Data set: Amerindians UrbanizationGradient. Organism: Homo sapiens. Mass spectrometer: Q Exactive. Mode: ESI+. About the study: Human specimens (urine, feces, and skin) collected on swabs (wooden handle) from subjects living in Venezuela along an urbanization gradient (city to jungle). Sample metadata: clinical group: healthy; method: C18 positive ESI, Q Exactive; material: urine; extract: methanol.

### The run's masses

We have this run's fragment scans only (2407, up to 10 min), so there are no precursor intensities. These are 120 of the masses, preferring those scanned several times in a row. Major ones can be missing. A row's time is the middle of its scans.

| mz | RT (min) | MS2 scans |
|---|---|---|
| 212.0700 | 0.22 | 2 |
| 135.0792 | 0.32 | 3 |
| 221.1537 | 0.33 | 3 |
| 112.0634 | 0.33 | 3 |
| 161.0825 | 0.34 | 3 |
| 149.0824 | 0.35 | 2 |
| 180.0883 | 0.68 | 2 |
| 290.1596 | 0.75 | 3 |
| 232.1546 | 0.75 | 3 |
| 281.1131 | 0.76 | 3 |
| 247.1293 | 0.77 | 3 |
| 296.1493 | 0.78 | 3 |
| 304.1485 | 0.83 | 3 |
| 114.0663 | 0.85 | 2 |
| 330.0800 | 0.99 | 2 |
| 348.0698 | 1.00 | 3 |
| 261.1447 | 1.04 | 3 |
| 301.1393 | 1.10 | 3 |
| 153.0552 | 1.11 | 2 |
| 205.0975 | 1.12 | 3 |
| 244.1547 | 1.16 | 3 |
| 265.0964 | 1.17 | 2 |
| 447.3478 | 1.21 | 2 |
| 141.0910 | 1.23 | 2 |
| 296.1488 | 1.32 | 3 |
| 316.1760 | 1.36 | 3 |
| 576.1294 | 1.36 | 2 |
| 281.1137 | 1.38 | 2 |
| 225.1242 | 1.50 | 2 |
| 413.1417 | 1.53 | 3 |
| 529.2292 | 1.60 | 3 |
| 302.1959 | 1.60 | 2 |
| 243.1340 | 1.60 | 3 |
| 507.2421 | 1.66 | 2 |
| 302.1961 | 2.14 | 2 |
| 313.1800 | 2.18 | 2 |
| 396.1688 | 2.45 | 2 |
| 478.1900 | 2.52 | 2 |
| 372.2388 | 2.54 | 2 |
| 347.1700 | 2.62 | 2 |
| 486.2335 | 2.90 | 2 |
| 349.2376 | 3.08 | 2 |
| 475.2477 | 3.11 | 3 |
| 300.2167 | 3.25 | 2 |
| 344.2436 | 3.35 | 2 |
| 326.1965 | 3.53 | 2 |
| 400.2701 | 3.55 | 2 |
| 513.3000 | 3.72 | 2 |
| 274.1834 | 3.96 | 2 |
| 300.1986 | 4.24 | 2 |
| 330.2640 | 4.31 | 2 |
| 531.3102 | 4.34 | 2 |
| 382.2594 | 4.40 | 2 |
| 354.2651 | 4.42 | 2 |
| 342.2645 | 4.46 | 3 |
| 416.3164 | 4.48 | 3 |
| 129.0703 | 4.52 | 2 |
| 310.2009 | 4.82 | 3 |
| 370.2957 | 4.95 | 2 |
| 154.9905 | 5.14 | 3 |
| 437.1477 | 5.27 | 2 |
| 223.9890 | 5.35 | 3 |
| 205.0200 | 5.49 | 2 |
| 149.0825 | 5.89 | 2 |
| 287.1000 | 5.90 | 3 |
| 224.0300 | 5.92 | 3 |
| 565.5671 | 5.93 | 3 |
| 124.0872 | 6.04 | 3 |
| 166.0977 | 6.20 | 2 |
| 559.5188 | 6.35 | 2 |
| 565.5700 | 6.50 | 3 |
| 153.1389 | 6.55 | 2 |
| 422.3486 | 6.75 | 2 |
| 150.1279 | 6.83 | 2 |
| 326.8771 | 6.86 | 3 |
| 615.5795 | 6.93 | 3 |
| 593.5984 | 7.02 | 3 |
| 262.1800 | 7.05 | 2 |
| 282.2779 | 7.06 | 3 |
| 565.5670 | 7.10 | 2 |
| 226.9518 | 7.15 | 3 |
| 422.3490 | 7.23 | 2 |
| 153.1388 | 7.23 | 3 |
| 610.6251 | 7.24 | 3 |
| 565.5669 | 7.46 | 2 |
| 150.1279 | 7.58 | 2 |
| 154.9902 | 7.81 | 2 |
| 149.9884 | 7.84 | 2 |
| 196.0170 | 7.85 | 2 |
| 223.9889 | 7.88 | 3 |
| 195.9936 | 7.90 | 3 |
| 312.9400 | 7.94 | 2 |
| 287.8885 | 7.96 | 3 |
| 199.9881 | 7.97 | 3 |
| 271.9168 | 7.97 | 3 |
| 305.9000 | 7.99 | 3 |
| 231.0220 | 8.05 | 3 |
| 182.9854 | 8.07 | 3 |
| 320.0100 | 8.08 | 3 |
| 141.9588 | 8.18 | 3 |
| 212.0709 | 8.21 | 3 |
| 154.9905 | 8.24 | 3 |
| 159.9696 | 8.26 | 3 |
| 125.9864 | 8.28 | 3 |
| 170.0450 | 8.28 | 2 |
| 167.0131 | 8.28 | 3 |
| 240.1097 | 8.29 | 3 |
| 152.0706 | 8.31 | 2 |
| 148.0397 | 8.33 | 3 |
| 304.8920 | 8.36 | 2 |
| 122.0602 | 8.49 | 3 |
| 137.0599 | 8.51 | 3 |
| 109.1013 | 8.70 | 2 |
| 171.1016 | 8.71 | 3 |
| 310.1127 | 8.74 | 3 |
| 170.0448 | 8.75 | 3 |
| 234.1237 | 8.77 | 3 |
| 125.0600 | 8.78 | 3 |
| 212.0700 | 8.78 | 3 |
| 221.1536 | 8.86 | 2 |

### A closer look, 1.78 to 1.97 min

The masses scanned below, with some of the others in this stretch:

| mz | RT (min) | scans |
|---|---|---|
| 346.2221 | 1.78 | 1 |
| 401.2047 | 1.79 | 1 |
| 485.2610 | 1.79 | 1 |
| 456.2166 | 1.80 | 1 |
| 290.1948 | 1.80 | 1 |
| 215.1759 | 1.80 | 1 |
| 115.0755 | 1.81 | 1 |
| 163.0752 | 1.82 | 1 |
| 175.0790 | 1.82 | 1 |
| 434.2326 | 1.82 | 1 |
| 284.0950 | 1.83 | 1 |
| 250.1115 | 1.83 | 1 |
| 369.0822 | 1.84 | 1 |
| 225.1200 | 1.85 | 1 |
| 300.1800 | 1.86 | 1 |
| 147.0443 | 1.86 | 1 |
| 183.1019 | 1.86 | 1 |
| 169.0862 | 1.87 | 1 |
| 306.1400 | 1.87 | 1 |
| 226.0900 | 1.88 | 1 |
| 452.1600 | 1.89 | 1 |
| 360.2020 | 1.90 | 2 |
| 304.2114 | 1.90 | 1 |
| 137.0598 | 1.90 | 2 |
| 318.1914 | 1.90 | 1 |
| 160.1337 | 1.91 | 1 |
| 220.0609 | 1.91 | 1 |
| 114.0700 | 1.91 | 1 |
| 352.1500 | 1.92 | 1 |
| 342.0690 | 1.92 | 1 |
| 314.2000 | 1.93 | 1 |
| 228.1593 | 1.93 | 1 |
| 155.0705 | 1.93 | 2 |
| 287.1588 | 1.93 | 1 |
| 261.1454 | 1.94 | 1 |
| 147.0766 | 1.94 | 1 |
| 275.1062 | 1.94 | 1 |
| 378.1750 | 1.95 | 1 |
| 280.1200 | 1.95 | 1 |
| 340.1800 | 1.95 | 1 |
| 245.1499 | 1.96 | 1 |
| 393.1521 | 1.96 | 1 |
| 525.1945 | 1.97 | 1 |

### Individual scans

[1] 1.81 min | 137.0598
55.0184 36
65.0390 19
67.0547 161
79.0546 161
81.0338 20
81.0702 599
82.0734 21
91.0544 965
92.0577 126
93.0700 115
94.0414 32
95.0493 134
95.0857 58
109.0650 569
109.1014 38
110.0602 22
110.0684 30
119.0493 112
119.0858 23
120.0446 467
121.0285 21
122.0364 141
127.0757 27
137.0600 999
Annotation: The ion is C8H9O2+. Possibly formed in the source.
Annotated peaks:
- 137.0600: C8H9O2+ (precursor)
- 122.0364: C7H6O2+•
- 119.0493: C8H7O+
- 109.0650: C7H9O+
- 95.0493: C6H7O+
- 93.0700: C7H9+
- 91.0544: C7H7+
- 81.0702: C6H9+
- 79.0546: C6H7+
- 67.0547: C5H7+

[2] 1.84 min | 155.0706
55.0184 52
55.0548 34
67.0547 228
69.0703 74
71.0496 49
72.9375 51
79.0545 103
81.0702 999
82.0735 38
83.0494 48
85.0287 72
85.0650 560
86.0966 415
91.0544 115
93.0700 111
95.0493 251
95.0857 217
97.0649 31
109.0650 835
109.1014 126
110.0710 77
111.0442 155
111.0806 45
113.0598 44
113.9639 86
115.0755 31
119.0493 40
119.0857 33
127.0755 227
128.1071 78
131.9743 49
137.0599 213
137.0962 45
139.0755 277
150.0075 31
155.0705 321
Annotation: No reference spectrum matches. No formula scored well. Neutral losses: CO to 127.0755, CH2O2 to 109.0650, C2H4O2 to 95.0493, C2H2O3 to 81.0702. Fragments with one fitting formula: 109.0650 C7H9O+, 95.0857 C7H11+, 95.0493 C6H7O+, 93.0700 C7H9+, 91.0544 C7H7+, 85.0650 C5H9O+, 85.0287 C4H5O2+, 81.0702 C6H9+, 79.0545 C6H7+, 69.0703 C5H9+, 67.0547 C5H7+, 55.0184 C3H3O+.

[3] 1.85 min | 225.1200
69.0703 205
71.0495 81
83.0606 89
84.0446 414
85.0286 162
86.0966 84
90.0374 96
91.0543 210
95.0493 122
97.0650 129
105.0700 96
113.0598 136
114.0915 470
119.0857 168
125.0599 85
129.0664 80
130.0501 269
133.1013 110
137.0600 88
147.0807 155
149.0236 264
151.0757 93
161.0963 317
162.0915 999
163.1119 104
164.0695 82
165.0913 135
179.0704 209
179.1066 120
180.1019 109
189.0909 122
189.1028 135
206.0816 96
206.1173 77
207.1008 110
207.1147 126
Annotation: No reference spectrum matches. No formula scored well. Fragments with one fitting formula: 130.0501 C5H8NO3+, 114.0915 C6H12NO+, 97.0650 C6H9O+, 86.0966 C5H12N+, 85.0286 C4H5O2+, 84.0446 C4H6NO+, 83.0606 C4H7N2+, 71.0495 C4H7O+, 69.0703 C5H9+. Possible markers: 84.0446 (glutamate or glutamine fragment).

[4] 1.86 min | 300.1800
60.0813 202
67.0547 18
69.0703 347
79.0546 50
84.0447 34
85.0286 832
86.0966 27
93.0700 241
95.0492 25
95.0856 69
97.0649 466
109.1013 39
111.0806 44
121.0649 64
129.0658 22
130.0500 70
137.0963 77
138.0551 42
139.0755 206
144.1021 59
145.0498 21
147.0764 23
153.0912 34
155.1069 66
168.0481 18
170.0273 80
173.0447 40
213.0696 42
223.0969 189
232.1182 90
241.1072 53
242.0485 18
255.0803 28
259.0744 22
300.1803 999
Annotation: Fragments are those of a acylcarnitine. Mass fits CAR 8:2;O, C15H25NO5, as [M+H]+.
Annotated peaks:
- 300.1803: C15H26NO5+ (precursor)
- 241.1072: C12H17O5+
- 232.1182: C10H18NO5+
- 223.0969: C12H15O4+
- 173.0447: C7H9O5+
- 155.1069: C9H15O2+
- 153.0912: C9H13O2+
- 144.1021: C7H14NO2+
- 139.0755: C8H11O2+
- 138.0551: C7H8NO2+
- 137.0963: C9H13O+
- 130.0500: C5H8NO3+
- 121.0649: C8H9O+
- 111.0806: C7H11O+
- 109.1013: C8H13+
- 97.0649: C6H9O+
- 95.0856: C7H11+
- 93.0700: C7H9+
- 85.0286: C4H5O2+
- 84.0447: C4H6NO+
- 79.0546: C6H7+
- 69.0703: C5H9+
- 60.0813: C3H10N+

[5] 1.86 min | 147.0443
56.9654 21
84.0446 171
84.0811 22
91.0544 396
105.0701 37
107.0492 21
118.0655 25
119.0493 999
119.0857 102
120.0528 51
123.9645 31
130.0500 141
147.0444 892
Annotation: The ion is C9H7O2+.
Annotated peaks:
- 147.0444: C9H7O2+ (precursor)
- 119.0493: C8H7O+
- 91.0544: C7H7+

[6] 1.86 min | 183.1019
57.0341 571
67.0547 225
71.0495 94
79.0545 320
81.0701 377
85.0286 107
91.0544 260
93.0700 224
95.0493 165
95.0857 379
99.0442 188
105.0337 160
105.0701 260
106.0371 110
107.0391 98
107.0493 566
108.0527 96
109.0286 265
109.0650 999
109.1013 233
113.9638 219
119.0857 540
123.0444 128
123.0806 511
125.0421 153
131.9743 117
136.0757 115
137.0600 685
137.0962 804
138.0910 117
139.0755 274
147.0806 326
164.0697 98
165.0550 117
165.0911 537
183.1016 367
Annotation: Ion C10H15O3+, likely [M+H]+ of C10H14O3; structure open.
Annotated peaks:
- 183.1016: C10H15O3+ (precursor)
- 165.0911: C10H13O2+
- 147.0806: C10H11O+
- 139.0755: C8H11O2+
- 137.0962: C9H13O+
- 137.0600: C8H9O2+
- 123.0806: C8H11O+
- 123.0444: C7H7O2+
- 119.0857: C9H11+
- 109.1013: C8H13+
- 109.0650: C7H9O+
- 109.0286: C6H5O2+
- 107.0493: C7H7O+
- 105.0701: C8H9+
- 105.0337: C7H5O+
- 99.0442: C5H7O2+
- 95.0857: C7H11+
- 95.0493: C6H7O+
- 93.0700: C7H9+
- 91.0544: C7H7+
- 85.0286: C4H5O2+
- 81.0701: C6H9+
- 79.0545: C6H7+
- 71.0495: C4H7O+
- 67.0547: C5H7+
- 57.0341: C3H5O+

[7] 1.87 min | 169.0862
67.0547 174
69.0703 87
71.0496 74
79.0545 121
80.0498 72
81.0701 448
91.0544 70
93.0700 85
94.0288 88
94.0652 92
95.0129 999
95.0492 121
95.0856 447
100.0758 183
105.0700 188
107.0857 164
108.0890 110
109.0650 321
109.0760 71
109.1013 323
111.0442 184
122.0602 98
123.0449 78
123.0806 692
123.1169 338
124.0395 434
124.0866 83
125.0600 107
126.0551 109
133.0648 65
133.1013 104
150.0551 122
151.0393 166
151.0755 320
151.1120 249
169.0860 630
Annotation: Ion C9H13O3+, likely [M+H]+ of C9H12O3; structure open.
Annotated peaks:
- 169.0860: C9H13O3+ (precursor)
- 151.0755: C9H11O2+
- 133.0648: C9H9O+
- 125.0600: C7H9O2+
- 123.0806: C8H11O+
- 123.0449: C7H7O2+
- 111.0442: C6H7O2+
- 109.0650: C7H9O+
- 107.0857: C8H11+
- 105.0700: C8H9+
- 95.0856: C7H11+
- 95.0492: C6H7O+
- 95.0129: C5H3O2+
- 93.0700: C7H9+
- 91.0544: C7H7+
- 81.0701: C6H9+
- 79.0545: C6H7+
- 71.0496: C4H7O+
- 69.0703: C5H9+
- 67.0547: C5H7+

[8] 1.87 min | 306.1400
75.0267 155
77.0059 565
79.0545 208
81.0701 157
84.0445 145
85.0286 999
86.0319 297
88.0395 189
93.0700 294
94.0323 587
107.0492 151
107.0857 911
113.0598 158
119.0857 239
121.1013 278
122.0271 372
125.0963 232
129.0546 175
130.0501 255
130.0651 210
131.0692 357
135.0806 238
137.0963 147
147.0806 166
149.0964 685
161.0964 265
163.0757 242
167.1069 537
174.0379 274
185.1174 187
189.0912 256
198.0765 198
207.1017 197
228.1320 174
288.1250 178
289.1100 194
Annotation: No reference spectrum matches. No formula scored well. Fragments with one fitting formula: 93.0700 C7H9+, 88.0395 C3H6NO2+, 85.0286 C4H5O2+, 84.0445 C4H6NO+, 81.0701 C6H9+, 79.0545 C6H7+.

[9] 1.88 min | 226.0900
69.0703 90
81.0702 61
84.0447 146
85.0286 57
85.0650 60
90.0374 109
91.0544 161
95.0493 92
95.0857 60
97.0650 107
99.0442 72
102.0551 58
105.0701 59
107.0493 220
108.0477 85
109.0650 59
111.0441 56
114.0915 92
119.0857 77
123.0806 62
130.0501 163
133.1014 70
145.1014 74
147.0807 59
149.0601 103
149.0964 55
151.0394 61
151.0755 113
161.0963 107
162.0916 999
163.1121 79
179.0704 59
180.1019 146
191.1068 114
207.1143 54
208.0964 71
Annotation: Ion C11H16NO2S+, likely [M+H]+ of C11H15NO2S; structure open. Class: Benzene and substituted derivatives.
Annotated peaks:
- 180.1019: C10H14NO2+
- 163.1121: C11H15O+
- 162.0916: C10H12NO+
- 161.0963: C11H13O+
- 151.0755: C9H11O2+
- 149.0964: C10H13O+
- 149.0601: C9H9O2+
- 147.0807: C10H11O+
- 145.1014: C11H13+
- 133.1014: C10H13+
- 123.0806: C8H11O+
- 119.0857: C9H11+
- 114.0915: C6H12NO+
- 111.0441: C6H7O2+
- 109.0650: C7H9O+
- 108.0477: C3H10NOS+
- 107.0493: C7H7O+
- 105.0701: C8H9+
- 102.0551: C4H8NO2+
- 99.0442: C5H7O2+
- 97.0650: C6H9O+
- 95.0857: C7H11+
- 95.0493: C6H7O+
- 91.0544: C7H7+
- 90.0374: C3H8NS+
- 85.0650: C5H9O+
- 85.0286: C4H5O2+
- 84.0447: C4H6NO+
- 81.0702: C6H9+
- 69.0703: C5H9+
Candidates for C11H15NO2S [M+H]+, with the chance of each:
- CS(=O)CCNC(=O)Cc1ccccc1 (in silico), p=0.17
- something else, p=0.83

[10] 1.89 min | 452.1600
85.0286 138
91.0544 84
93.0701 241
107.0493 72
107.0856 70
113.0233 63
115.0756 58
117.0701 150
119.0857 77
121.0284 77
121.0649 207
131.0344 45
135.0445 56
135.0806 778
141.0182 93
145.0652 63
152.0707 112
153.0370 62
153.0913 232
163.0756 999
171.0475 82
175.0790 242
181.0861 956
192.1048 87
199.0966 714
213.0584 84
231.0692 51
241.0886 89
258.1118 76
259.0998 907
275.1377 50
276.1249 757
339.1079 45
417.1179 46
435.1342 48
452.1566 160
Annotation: Best ion formula, uncertain: C18H30NO10S+.
Annotated peaks:
- 452.1566: C18H30NO10S+ (precursor)
- 435.1342: C18H27O10S+
- 339.1079: C16H19O8+
- 276.1249: C15H18NO4+
- 259.0998: C12H19O4S+
- 258.1118: C15H16NO3+
- 231.0692: C10H15O4S+
- 213.0584: C10H13O3S+
- 199.0966: C10H15O4+
- 192.1048: C8H18NO2S+
- 181.0861: C10H13O3+
- 175.0790: C8H15O2S+
- 171.0475: C8H11O2S+
- 163.0756: C10H11O2+
- 153.0913: C9H13O2+
- 153.0370: C8H9OS+
- 152.0707: C8H10NO2+
- 145.0652: C10H9O+
- 141.0182: C6H5O4+
- 135.0806: C9H11O+
- 135.0445: C8H7O2+
- 131.0344: C5H7O4+
- 121.0649: C8H9O+
- 121.0284: C7H5O2+
- 119.0857: C9H11+
- 117.0701: C9H9+
- 115.0756: C6H11O2+
- 113.0233: C5H5O3+
- 107.0856: C8H11+
- 107.0493: C7H7O+
- 93.0701: C7H9+
- 91.0544: C7H7+
- 85.0286: C4H5O2+

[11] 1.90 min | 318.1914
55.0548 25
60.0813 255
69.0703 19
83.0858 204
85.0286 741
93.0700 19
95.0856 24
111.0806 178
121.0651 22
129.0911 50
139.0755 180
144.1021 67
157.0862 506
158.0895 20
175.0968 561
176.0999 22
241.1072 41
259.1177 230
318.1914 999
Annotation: A weak lead: CAR 8:1;O2, C15H27NO6, [M+H]+.
Annotated peaks:
- 318.1914: C15H28NO6+ (precursor)
- 259.1177: C12H19O6+
- 241.1072: C12H17O5+
- 175.0968: C8H15O4+
- 157.0862: C8H13O3+
- 144.1021: C7H14NO2+
- 139.0755: C8H11O2+
- 129.0911: C7H13O2+
- 111.0806: C7H11O+
- 85.0286: C4H5O2+
- 83.0858: C6H11+
- 60.0813: C3H10N+

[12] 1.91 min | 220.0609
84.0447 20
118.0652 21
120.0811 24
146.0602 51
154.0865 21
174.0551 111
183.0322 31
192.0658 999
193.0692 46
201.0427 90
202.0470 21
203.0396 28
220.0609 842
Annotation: [M+H]+ of C11H9NO4; best candidate, uncertain: 4-hydroxy-8-methoxyquinoline-2-carboxylic acid, COc1cccc2c(O)cc(C(=O)O)nc12. Class: Quinolines and derivatives.
Annotated peaks:
- 220.0609: C11H10NO4+ (precursor)
- 192.0658: C10H10NO3+
- 174.0551: C10H8NO2+
- 146.0602: C9H8NO+
Candidates for C11H9NO4 [M+H]+, with the chance of each:
- 4-hydroxy-8-methoxyquinoline-2-carboxylic acid, COc1cccc2c(O)cc(C(=O)O)nc12, p=0.55
- something else, p=0.45

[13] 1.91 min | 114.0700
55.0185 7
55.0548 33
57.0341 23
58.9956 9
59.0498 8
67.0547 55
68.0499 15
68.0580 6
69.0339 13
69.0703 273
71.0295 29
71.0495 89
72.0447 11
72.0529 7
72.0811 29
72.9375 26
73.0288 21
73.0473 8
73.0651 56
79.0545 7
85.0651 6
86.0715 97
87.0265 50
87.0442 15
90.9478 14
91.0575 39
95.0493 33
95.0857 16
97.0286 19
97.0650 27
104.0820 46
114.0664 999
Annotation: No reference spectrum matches. No formula scored well. Fragments with one fitting formula: 57.0341 C3H5O+, 55.0548 C4H7+.

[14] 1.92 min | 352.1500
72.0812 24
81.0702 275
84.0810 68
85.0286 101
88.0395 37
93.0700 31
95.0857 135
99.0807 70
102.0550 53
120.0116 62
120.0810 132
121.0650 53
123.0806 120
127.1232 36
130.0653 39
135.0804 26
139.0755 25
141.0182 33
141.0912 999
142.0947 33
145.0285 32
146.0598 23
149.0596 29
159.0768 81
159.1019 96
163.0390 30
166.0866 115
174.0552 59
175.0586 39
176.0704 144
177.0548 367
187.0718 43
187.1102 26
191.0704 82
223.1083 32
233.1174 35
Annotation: Ion C16H22N3O6+, likely [M+H]+ of C16H21N3O6; structure open. This scan alone may not settle the call.
Annotated peaks:
- 191.0704: C11H11O3+
- 187.0718: C7H11N2O4+
- 177.0548: C10H9O3+
- 176.0704: C10H10NO2+
- 174.0552: C10H8NO2+
- 166.0866: C9H12NO2+
- 159.1019: C8H15O3+
- 159.0768: C6H11N2O3+
- 141.0912: C8H13O2+
- 123.0806: C8H11O+
- 121.0650: C8H9O+
- 120.0810: C8H10N+
- 102.0550: C4H8NO2+
- 99.0807: C6H11O+
- 95.0857: C7H11+
- 85.0286: C4H5O2+
- 84.0810: C5H10N+
- 81.0702: C6H9+

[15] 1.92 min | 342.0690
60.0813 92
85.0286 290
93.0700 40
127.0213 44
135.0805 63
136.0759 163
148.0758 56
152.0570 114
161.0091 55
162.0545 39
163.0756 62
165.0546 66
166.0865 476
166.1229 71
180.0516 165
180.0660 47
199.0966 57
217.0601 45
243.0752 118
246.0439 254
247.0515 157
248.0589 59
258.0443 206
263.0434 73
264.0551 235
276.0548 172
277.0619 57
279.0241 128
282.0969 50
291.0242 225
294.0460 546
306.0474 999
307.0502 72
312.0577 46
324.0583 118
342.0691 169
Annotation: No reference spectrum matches. Candidate ion formulas, none certain: C11H20NO7S2+, score 0.19. Neutral losses: H2O to 324.0583, 2 H2O to 306.0474. Fragments with one fitting formula: 136.0759 C8H10NO+, 85.0286 C4H5O2+, 60.0813 C3H10N+. Possible markers: 136.0759 (tyrosine immonium), 85.0286 (the acylcarnitine marker).

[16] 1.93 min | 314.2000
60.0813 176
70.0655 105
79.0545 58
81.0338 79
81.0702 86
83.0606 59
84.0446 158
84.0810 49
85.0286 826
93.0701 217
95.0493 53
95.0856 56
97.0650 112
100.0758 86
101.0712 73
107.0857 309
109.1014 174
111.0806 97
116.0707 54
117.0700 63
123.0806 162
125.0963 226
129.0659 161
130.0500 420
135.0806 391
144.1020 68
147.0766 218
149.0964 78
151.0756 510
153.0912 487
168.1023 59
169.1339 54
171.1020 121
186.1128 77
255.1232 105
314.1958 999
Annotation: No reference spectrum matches. No formula scored well. Fragments with one fitting formula: 169.1339 C9H17N2O+, 149.0964 C10H13O+, 125.0963 C8H13O+, 111.0806 C7H11O+, 109.1014 C8H13+, 107.0857 C8H11+, 101.0712 C4H9N2O+, 97.0650 C6H9O+, 95.0856 C7H11+, 95.0493 C6H7O+, 93.0701 C7H9+, 85.0286 C4H5O2+, 84.0810 C5H10N+, 84.0446 C4H6NO+, 83.0606 C4H7N2+, 81.0702 C6H9+, 81.0338 C5H5O+, 79.0545 C6H7+, 70.0655 C4H8N+, 60.0813 C3H10N+. Possible markers: 85.0286 (the acylcarnitine marker), 84.0446 (glutamate or glutamine fragment).

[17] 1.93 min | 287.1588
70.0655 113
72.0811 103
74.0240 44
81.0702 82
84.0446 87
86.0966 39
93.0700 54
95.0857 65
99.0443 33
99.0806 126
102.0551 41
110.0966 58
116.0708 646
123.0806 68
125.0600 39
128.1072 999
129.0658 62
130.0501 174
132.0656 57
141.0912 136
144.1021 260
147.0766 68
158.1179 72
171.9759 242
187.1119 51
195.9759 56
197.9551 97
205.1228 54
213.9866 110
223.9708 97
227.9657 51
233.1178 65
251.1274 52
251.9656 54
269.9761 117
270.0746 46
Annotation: Ion C13H23N2O5+, likely [M+H]+ of C13H22N2O5; structure open. This scan alone may not settle the call.
Annotated peaks:
- 158.1179: C8H16NO2+
- 147.0766: C5H11N2O3+
- 144.1021: C7H14NO2+
- 141.0912: C8H13O2+
- 132.0656: C5H10NO3+
- 130.0501: C5H8NO3+
- 129.0658: C5H9N2O2+
- 128.1072: C7H14NO+
- 123.0806: C8H11O+
- 116.0708: C5H10NO2+
- 110.0966: C7H12N+
- 102.0551: C4H8NO2+
- 99.0806: C6H11O+
- 95.0857: C7H11+
- 93.0700: C7H9+
- 84.0446: C4H6NO+
- 81.0702: C6H9+
- 74.0240: C2H4NO2+
- 72.0811: C4H10N+
- 70.0655: C4H8N+

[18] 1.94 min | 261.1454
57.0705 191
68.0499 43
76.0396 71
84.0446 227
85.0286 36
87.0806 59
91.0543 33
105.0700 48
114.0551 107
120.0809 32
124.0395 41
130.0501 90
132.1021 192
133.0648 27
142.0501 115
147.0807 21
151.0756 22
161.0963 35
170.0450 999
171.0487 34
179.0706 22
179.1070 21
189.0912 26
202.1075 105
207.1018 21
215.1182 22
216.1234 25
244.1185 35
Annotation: The ion is C11H21N2O5+. Some main peaks are unassigned, so the spectrum may be mixed.

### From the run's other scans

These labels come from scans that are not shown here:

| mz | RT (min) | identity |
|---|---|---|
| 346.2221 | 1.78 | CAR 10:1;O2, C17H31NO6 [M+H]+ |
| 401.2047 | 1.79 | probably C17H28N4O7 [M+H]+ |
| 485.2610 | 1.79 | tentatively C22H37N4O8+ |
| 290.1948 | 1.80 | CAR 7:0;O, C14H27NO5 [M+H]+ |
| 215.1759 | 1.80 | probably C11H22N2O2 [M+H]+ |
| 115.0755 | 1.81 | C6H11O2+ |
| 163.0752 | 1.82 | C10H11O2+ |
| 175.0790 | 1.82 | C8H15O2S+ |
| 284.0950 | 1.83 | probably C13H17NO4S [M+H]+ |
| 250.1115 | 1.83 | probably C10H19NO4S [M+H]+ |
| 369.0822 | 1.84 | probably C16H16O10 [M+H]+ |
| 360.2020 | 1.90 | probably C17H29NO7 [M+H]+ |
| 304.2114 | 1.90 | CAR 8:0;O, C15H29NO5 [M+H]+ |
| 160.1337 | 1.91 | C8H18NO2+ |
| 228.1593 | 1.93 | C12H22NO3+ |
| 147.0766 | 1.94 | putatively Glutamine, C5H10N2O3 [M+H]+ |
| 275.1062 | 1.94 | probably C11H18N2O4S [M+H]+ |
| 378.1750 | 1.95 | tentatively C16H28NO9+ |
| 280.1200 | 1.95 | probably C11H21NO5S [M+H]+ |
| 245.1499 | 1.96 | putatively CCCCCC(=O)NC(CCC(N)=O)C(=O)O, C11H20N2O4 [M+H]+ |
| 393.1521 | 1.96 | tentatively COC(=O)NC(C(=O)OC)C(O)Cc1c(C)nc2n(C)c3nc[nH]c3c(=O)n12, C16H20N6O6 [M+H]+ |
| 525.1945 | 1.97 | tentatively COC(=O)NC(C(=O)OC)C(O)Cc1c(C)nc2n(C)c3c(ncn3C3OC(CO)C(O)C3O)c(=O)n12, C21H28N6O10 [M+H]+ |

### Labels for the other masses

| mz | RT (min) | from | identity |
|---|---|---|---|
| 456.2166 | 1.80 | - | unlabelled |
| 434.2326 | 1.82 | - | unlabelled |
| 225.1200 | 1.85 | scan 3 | unlabelled |
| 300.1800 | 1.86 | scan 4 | CAR 8:2;O, C15H25NO5 [M+H]+ |
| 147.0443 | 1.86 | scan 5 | C9H7O2+ |
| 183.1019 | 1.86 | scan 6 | probably C10H14O3 [M+H]+ |
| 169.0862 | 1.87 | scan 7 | probably C9H12O3 [M+H]+ |
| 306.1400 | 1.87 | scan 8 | unlabelled |
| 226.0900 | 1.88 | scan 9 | probably C11H15NO2S [M+H]+ |
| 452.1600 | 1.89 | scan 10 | tentatively C18H30NO10S+ |
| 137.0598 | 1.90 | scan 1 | C8H9O2+ |
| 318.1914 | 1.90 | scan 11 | tentatively CAR 8:1;O2, C15H27NO6 [M+H]+ |
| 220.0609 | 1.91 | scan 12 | tentatively 4-hydroxy-8-methoxyquinoline-2-carboxylic acid, C11H9NO4 [M+H]+ |
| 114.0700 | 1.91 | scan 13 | unlabelled |
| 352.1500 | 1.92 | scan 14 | probably C16H21N3O6 [M+H]+ |
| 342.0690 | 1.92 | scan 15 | unlabelled |
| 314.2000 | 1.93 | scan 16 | unlabelled |
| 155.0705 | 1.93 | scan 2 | unlabelled |
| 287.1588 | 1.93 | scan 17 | probably C13H22N2O5 [M+H]+ |
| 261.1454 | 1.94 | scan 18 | probably C11H21N2O5+ (the spectrum may be mixed) |
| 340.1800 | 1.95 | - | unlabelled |